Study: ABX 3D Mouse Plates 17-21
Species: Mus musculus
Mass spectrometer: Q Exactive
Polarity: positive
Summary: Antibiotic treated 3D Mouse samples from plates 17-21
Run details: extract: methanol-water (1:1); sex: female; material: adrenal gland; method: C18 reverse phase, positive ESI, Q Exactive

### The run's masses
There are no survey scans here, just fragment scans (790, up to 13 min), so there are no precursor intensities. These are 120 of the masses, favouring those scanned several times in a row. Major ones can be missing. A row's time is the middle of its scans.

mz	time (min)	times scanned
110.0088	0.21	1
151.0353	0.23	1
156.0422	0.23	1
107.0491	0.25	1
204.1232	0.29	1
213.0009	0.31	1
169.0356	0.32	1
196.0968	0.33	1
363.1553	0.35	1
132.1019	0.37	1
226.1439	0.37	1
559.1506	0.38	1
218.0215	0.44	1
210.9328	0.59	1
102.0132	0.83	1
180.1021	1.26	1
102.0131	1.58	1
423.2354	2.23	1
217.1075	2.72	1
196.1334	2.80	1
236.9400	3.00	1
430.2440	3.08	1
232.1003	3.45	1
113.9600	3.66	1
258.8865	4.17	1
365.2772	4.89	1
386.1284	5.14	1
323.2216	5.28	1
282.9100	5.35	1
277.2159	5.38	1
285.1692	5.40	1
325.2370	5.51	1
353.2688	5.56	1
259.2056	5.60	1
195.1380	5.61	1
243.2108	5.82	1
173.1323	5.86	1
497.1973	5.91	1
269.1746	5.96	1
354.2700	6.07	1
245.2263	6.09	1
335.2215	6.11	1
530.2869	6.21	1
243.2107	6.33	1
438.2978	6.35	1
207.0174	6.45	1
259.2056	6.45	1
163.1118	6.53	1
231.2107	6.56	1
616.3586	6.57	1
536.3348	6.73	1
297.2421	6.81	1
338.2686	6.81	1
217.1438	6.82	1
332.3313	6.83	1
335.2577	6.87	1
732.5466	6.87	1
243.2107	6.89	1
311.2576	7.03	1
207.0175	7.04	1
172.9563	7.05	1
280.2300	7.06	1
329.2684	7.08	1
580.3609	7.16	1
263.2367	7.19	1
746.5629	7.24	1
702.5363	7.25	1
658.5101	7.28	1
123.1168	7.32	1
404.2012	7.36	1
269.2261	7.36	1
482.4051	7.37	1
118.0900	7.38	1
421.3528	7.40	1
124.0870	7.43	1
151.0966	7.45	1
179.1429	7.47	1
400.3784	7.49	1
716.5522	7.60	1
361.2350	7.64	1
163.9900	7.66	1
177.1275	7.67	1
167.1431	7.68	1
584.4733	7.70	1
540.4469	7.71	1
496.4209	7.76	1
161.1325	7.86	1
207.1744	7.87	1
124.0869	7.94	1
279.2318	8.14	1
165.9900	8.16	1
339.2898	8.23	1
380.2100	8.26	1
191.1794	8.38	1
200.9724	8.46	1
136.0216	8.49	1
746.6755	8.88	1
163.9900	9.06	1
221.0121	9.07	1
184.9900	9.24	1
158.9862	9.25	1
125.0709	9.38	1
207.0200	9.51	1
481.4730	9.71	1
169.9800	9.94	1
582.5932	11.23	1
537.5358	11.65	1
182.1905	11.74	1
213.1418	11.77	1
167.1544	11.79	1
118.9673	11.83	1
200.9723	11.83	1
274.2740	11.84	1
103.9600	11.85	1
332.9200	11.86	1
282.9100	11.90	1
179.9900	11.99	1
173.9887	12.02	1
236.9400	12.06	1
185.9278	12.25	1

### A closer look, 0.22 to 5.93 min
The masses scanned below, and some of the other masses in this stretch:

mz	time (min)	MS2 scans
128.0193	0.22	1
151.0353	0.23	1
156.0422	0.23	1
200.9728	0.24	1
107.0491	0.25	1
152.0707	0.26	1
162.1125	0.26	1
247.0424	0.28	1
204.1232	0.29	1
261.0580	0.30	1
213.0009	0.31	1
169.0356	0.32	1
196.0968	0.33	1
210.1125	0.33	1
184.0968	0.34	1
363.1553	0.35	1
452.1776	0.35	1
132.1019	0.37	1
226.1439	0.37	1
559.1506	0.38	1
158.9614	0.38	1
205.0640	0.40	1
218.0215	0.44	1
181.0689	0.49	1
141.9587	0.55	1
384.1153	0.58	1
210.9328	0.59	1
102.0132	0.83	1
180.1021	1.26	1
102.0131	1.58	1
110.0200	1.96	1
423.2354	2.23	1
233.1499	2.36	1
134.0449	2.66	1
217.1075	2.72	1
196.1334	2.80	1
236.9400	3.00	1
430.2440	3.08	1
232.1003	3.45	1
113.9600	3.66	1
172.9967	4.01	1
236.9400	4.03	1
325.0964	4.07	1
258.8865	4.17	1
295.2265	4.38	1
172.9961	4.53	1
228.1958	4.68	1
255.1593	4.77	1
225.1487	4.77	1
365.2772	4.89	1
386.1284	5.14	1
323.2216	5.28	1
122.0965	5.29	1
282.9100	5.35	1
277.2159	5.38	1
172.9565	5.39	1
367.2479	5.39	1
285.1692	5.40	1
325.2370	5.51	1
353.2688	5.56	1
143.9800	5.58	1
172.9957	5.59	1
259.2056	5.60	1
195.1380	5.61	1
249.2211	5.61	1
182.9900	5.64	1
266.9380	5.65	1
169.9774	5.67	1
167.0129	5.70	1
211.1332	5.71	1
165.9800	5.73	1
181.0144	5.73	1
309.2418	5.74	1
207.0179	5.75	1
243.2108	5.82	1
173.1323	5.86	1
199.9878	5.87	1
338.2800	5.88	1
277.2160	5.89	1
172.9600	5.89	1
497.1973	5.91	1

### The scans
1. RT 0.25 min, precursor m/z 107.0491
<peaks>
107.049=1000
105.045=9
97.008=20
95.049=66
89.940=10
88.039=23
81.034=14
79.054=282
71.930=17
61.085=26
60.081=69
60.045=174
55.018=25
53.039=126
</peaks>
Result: The ion is C7H7O+. Possibly formed in the source. (p = 1.00)

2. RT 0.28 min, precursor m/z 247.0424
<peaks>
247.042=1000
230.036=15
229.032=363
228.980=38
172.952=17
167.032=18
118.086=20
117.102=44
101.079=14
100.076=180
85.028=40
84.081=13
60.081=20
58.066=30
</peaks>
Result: Likely formula C7H12O8 ([M+Na]+, ion C7H12NaO8+). (p = 0.97).
Ranked candidates for C7H12O8 [M+Na]+:
- O=C(O)OCC1OC(O)C(O)C(O)C1O 0.15
- 2,3-dihydroxy-3-(3,4,5-trihydroxyoxolan-2-yl)propanoic acid, O=C(O)C(O)C(O)C1OC(O)C(O)C1O 0.08
- 2,3,4,5,6-pentahydroxy-7-oxoheptanoic acid, O=CC(O)C(O)C(O)C(O)C(O)C(=O)O 0.05
- O=C(O)C(O)C1OC(O)C(O)C(O)C1O (in silico) 0.03
- something else 0.69

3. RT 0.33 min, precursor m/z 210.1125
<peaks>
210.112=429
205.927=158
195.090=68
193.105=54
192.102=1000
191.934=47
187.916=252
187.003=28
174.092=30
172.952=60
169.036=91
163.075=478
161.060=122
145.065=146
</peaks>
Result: Likely formula C11H15NO3 ([M+H]+, ion C11H16NO3+). (p = 0.77)

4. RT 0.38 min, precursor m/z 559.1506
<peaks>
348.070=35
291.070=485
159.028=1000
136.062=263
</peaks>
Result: The ion is C20H24N8NaO10+. (p = 0.99) Likely class: Purine nucleosides.

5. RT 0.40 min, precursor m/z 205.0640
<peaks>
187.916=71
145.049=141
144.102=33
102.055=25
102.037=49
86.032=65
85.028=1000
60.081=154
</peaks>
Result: Best ion formula, uncertain: C7H13N2O3S+. This ion alone may not settle the call. (p = 0.85)

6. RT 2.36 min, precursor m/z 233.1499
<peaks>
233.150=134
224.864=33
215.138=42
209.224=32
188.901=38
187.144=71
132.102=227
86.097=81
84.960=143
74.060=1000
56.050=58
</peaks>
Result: The ion is C10H21N2O4+. (p = 1.00) Likely class: Carboxylic acids and derivatives.

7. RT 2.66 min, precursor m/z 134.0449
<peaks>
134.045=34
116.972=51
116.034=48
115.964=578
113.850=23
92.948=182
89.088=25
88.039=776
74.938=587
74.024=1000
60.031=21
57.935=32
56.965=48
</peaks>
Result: Aspartic acid, NC(CC(=O)O)C(=O)O; C4H7NO4, [M+H]+. No standard was run. (p = 0.92). Likely class: Carboxylic acids and derivatives.
Ranked candidates for C4H7NO4 [M+H]+:
- Aspartic acid, NC(CC(=O)O)C(=O)O 0.92
- something else 0.08

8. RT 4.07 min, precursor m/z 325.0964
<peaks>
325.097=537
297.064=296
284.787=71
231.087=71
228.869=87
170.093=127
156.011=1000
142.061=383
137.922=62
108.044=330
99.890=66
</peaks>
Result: Likely formula C13H16N4O4S ([M+H]+, ion C13H17N4O4S+). (p = 0.98).
Ranked candidates for C13H16N4O4S [M+H]+:
- CCOc1nc(NS(=O)(=O)c2ccc(N)cc2)cc(OC)n1 (in silico) 0.09
- CCOc1cc(NS(=O)(=O)c2ccc(N)cc2)nc(OC)n1 (in silico) 0.05
- CCOc1cc(OC)nc(NS(=O)(=O)c2ccc(N)cc2)n1 (in silico) 0.03
- something else 0.83

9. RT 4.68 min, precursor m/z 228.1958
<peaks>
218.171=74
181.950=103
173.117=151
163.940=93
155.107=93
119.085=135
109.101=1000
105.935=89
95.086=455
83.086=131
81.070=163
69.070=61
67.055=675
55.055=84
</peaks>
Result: The ion is C13H26NO2+. (p = 1.00)

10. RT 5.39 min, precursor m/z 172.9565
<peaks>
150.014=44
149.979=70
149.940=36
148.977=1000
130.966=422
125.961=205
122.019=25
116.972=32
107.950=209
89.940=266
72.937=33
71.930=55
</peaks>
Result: Likely inorganic or metal-containing ion. (p = 0.80)

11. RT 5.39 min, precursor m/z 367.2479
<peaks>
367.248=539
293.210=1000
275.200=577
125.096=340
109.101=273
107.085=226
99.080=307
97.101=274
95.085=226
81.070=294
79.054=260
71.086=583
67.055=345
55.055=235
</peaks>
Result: Assigned ions: 293.210 C18H29O3+, 275.200 C18H27O2+, 71.086 C5H11+, 67.055 C5H7+. A weak lead: MG 18:3;O2, C21H36O6, [M+H-H2O]+. (p = 0.50)

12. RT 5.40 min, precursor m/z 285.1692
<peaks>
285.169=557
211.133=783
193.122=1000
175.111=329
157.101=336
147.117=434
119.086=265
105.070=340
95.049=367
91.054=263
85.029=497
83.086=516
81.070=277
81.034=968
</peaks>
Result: Peaks explained: 211.133 C12H19O3+, 193.122 C12H17O2+, 83.086 C6H11+, 81.034 C5H5O+. Likely formula C15H24O5 ([M+H]+, ion C15H25O5+). (p = 0.73). Likely class: Fatty Acyls.
Ranked candidates for C15H24O5 [M+H]+:
- O=C(CCCCCCCc1ccco1)OCC(O)CO (in silico) 0.11
- CCC=CCC1C(=O)CCC1CC(=O)OCC(O)CO 0.10
- something else 0.79

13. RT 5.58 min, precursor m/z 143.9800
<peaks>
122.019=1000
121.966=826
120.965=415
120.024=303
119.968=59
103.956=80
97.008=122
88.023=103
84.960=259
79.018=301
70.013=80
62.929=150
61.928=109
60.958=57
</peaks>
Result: Likely inorganic or metal-containing ion. (p = 0.80)

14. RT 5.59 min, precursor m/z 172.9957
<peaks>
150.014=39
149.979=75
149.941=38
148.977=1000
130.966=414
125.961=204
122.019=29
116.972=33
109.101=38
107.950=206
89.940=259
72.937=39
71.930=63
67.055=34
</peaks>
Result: Likely inorganic or metal-containing ion. (p = 0.80)

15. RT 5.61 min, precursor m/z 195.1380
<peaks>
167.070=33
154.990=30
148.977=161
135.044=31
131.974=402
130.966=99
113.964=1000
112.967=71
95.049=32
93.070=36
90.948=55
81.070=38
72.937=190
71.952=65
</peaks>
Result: Likely formula C12H18O2 ([M+H]+, ion C12H19O2+). Some main peaks are unassigned, so the spectrum may be mixed.

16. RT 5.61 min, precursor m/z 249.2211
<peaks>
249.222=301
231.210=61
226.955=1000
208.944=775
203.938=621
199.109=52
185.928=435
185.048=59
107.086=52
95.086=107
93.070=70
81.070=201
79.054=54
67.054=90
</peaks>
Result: The ion is C17H29O+. A better scan would help confirm this. Some main peaks are unassigned, so the spectrum may be mixed.

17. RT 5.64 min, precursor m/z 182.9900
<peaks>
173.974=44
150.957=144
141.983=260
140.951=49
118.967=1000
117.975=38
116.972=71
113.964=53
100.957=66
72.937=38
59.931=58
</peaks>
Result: Likely inorganic or metal-containing ion. (p = 0.80)

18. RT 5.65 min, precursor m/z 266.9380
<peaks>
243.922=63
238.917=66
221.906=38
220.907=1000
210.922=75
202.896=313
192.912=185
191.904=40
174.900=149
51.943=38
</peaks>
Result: Likely inorganic or metal-containing ion. (p = 0.80)

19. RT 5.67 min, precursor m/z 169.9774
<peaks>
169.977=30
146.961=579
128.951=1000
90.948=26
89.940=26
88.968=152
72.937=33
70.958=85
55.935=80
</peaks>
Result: Likely inorganic or metal-containing ion. (p = 0.80)

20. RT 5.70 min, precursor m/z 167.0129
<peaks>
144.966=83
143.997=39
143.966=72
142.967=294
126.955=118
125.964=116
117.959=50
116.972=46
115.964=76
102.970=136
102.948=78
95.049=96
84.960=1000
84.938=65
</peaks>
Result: Likely inorganic or metal-containing ion. (p = 0.80)

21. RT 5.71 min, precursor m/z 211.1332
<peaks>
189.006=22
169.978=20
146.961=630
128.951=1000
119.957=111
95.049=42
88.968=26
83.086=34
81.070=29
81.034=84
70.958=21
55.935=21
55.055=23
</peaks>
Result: Likely formula C12H18O3 ([M+H]+, ion C12H19O3+). Some main peaks are unassigned, so the spectrum may be mixed.

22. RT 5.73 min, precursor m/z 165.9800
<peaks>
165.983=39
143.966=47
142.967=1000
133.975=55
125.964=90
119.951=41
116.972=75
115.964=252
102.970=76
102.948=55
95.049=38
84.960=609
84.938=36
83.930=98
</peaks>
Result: Likely inorganic or metal-containing ion. (p = 0.80)

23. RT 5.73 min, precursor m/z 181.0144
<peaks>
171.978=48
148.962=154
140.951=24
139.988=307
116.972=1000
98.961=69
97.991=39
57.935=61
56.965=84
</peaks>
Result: Likely inorganic or metal-containing ion. (p = 0.80)

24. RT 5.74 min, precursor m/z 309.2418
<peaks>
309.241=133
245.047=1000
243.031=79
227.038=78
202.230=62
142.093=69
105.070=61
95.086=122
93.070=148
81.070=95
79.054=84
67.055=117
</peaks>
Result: Best ion formula, uncertain: C19H33O3+. A better scan would help confirm this. Some main peaks are unassigned, so the spectrum may be mixed.

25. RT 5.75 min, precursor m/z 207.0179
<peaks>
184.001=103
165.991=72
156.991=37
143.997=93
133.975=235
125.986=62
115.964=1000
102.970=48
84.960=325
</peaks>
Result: Likely inorganic or metal-containing ion. (p = 0.80)

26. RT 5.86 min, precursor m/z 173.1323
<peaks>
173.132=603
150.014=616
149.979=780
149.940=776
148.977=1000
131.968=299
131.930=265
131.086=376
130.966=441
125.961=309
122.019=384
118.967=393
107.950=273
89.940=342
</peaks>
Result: Neutral losses: C3H6 to 131.086. The ion is C13H17+. A better scan would help confirm this. Some main peaks are unassigned, so the spectrum may be mixed.

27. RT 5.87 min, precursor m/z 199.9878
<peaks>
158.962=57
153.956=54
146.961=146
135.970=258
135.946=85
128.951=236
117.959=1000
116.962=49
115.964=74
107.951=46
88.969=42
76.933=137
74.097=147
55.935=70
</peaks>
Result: Likely inorganic or metal-containing ion. (p = 0.80)

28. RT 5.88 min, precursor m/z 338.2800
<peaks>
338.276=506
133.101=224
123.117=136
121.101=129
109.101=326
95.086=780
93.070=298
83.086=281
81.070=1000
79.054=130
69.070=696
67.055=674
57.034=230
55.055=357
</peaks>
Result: By mass alone: 95.086 C7H11+, 81.070 C6H9+, 69.070 C5H9+, 67.055 C5H7+, 55.055 C4H7+. Formula: undetermined. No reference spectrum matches.

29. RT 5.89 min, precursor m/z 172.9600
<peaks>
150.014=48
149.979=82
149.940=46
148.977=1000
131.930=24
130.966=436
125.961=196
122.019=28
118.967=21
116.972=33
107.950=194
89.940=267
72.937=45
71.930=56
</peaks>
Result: Likely inorganic or metal-containing ion. (p = 0.80)

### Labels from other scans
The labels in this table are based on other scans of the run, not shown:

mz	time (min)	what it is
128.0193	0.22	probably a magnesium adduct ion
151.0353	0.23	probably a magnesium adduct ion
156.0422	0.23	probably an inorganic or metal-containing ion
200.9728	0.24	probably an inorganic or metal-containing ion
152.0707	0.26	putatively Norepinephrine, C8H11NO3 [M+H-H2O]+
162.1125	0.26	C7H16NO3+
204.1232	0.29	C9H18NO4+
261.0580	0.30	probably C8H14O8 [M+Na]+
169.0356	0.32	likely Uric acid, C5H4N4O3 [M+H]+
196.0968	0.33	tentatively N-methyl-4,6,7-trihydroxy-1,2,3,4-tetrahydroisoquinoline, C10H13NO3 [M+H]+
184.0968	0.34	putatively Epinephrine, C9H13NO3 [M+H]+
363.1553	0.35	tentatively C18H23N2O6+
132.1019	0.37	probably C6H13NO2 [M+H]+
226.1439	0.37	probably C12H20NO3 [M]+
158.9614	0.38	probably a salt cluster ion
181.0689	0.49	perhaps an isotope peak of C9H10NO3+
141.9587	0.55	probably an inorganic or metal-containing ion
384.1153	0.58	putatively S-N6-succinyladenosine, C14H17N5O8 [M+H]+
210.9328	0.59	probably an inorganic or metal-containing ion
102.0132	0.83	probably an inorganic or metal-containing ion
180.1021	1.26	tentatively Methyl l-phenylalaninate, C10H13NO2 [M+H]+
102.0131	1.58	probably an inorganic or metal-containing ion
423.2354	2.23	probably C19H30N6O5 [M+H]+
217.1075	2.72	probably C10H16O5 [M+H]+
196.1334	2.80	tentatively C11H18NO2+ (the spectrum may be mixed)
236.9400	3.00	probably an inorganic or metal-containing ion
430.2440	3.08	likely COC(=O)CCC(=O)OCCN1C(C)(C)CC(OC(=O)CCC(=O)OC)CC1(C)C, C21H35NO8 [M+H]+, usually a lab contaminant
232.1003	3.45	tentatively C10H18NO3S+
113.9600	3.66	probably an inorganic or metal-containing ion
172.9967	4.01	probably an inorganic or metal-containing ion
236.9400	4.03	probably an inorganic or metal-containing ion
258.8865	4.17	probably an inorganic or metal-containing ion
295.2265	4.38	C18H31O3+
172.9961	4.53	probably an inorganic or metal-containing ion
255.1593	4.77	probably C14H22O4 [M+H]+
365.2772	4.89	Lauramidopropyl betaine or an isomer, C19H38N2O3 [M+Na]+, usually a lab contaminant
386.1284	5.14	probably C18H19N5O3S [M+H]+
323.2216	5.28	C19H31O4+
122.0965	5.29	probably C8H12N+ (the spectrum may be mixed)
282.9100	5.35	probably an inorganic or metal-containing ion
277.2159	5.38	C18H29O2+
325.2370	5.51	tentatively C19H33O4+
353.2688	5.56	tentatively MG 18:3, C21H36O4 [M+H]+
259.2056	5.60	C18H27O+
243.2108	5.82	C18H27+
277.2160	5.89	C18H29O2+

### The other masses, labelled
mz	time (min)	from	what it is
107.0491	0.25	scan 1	C7H7O+
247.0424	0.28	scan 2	probably C7H12O8 [M+Na]+
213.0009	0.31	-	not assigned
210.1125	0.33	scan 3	probably C11H15NO3 [M+H]+
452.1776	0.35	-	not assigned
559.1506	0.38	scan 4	C20H24N8NaO10+
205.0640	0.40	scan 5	tentatively C7H13N2O3S+
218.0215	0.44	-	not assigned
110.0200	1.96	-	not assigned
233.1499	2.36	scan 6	C10H21N2O4+
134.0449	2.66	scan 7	Aspartic acid, C4H7NO4 [M+H]+
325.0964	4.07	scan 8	probably C13H16N4O4S [M+H]+
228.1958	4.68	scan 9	C13H26NO2+
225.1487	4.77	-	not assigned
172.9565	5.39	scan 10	probably an inorganic or metal-containing ion
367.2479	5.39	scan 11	tentatively MG 18:3;O2, C21H36O6 [M+H-H2O]+
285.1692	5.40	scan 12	probably C15H24O5 [M+H]+
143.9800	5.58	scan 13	probably an inorganic or metal-containing ion
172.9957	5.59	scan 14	probably an inorganic or metal-containing ion
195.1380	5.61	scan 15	probably C12H18O2 [M+H]+ (the spectrum may be mixed)
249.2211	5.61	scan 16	probably C17H29O+ (the spectrum may be mixed)
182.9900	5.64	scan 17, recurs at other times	probably an inorganic or metal-containing ion (perhaps background, or a peak's tail)
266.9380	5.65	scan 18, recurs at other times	probably an inorganic or metal-containing ion (perhaps background, or a peak's tail)
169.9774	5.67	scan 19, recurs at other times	probably an inorganic or metal-containing ion (perhaps background, or a peak's tail)
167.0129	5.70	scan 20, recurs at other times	probably an inorganic or metal-containing ion (perhaps background, or a peak's tail)
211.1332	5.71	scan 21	probably C12H18O3 [M+H]+ (the spectrum may be mixed)
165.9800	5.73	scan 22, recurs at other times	probably an inorganic or metal-containing ion (perhaps background, or a peak's tail)
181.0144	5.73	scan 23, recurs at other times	probably an inorganic or metal-containing ion (perhaps background, or a peak's tail)
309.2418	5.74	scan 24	tentatively C19H33O3+ (the spectrum may be mixed)
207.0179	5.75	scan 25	probably an inorganic or metal-containing ion
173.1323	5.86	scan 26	probably C13H17+ (the spectrum may be mixed)
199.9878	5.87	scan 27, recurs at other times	probably an inorganic or metal-containing ion (perhaps background, or a peak's tail)
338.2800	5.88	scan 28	not assigned
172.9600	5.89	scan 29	probably an inorganic or metal-containing ion
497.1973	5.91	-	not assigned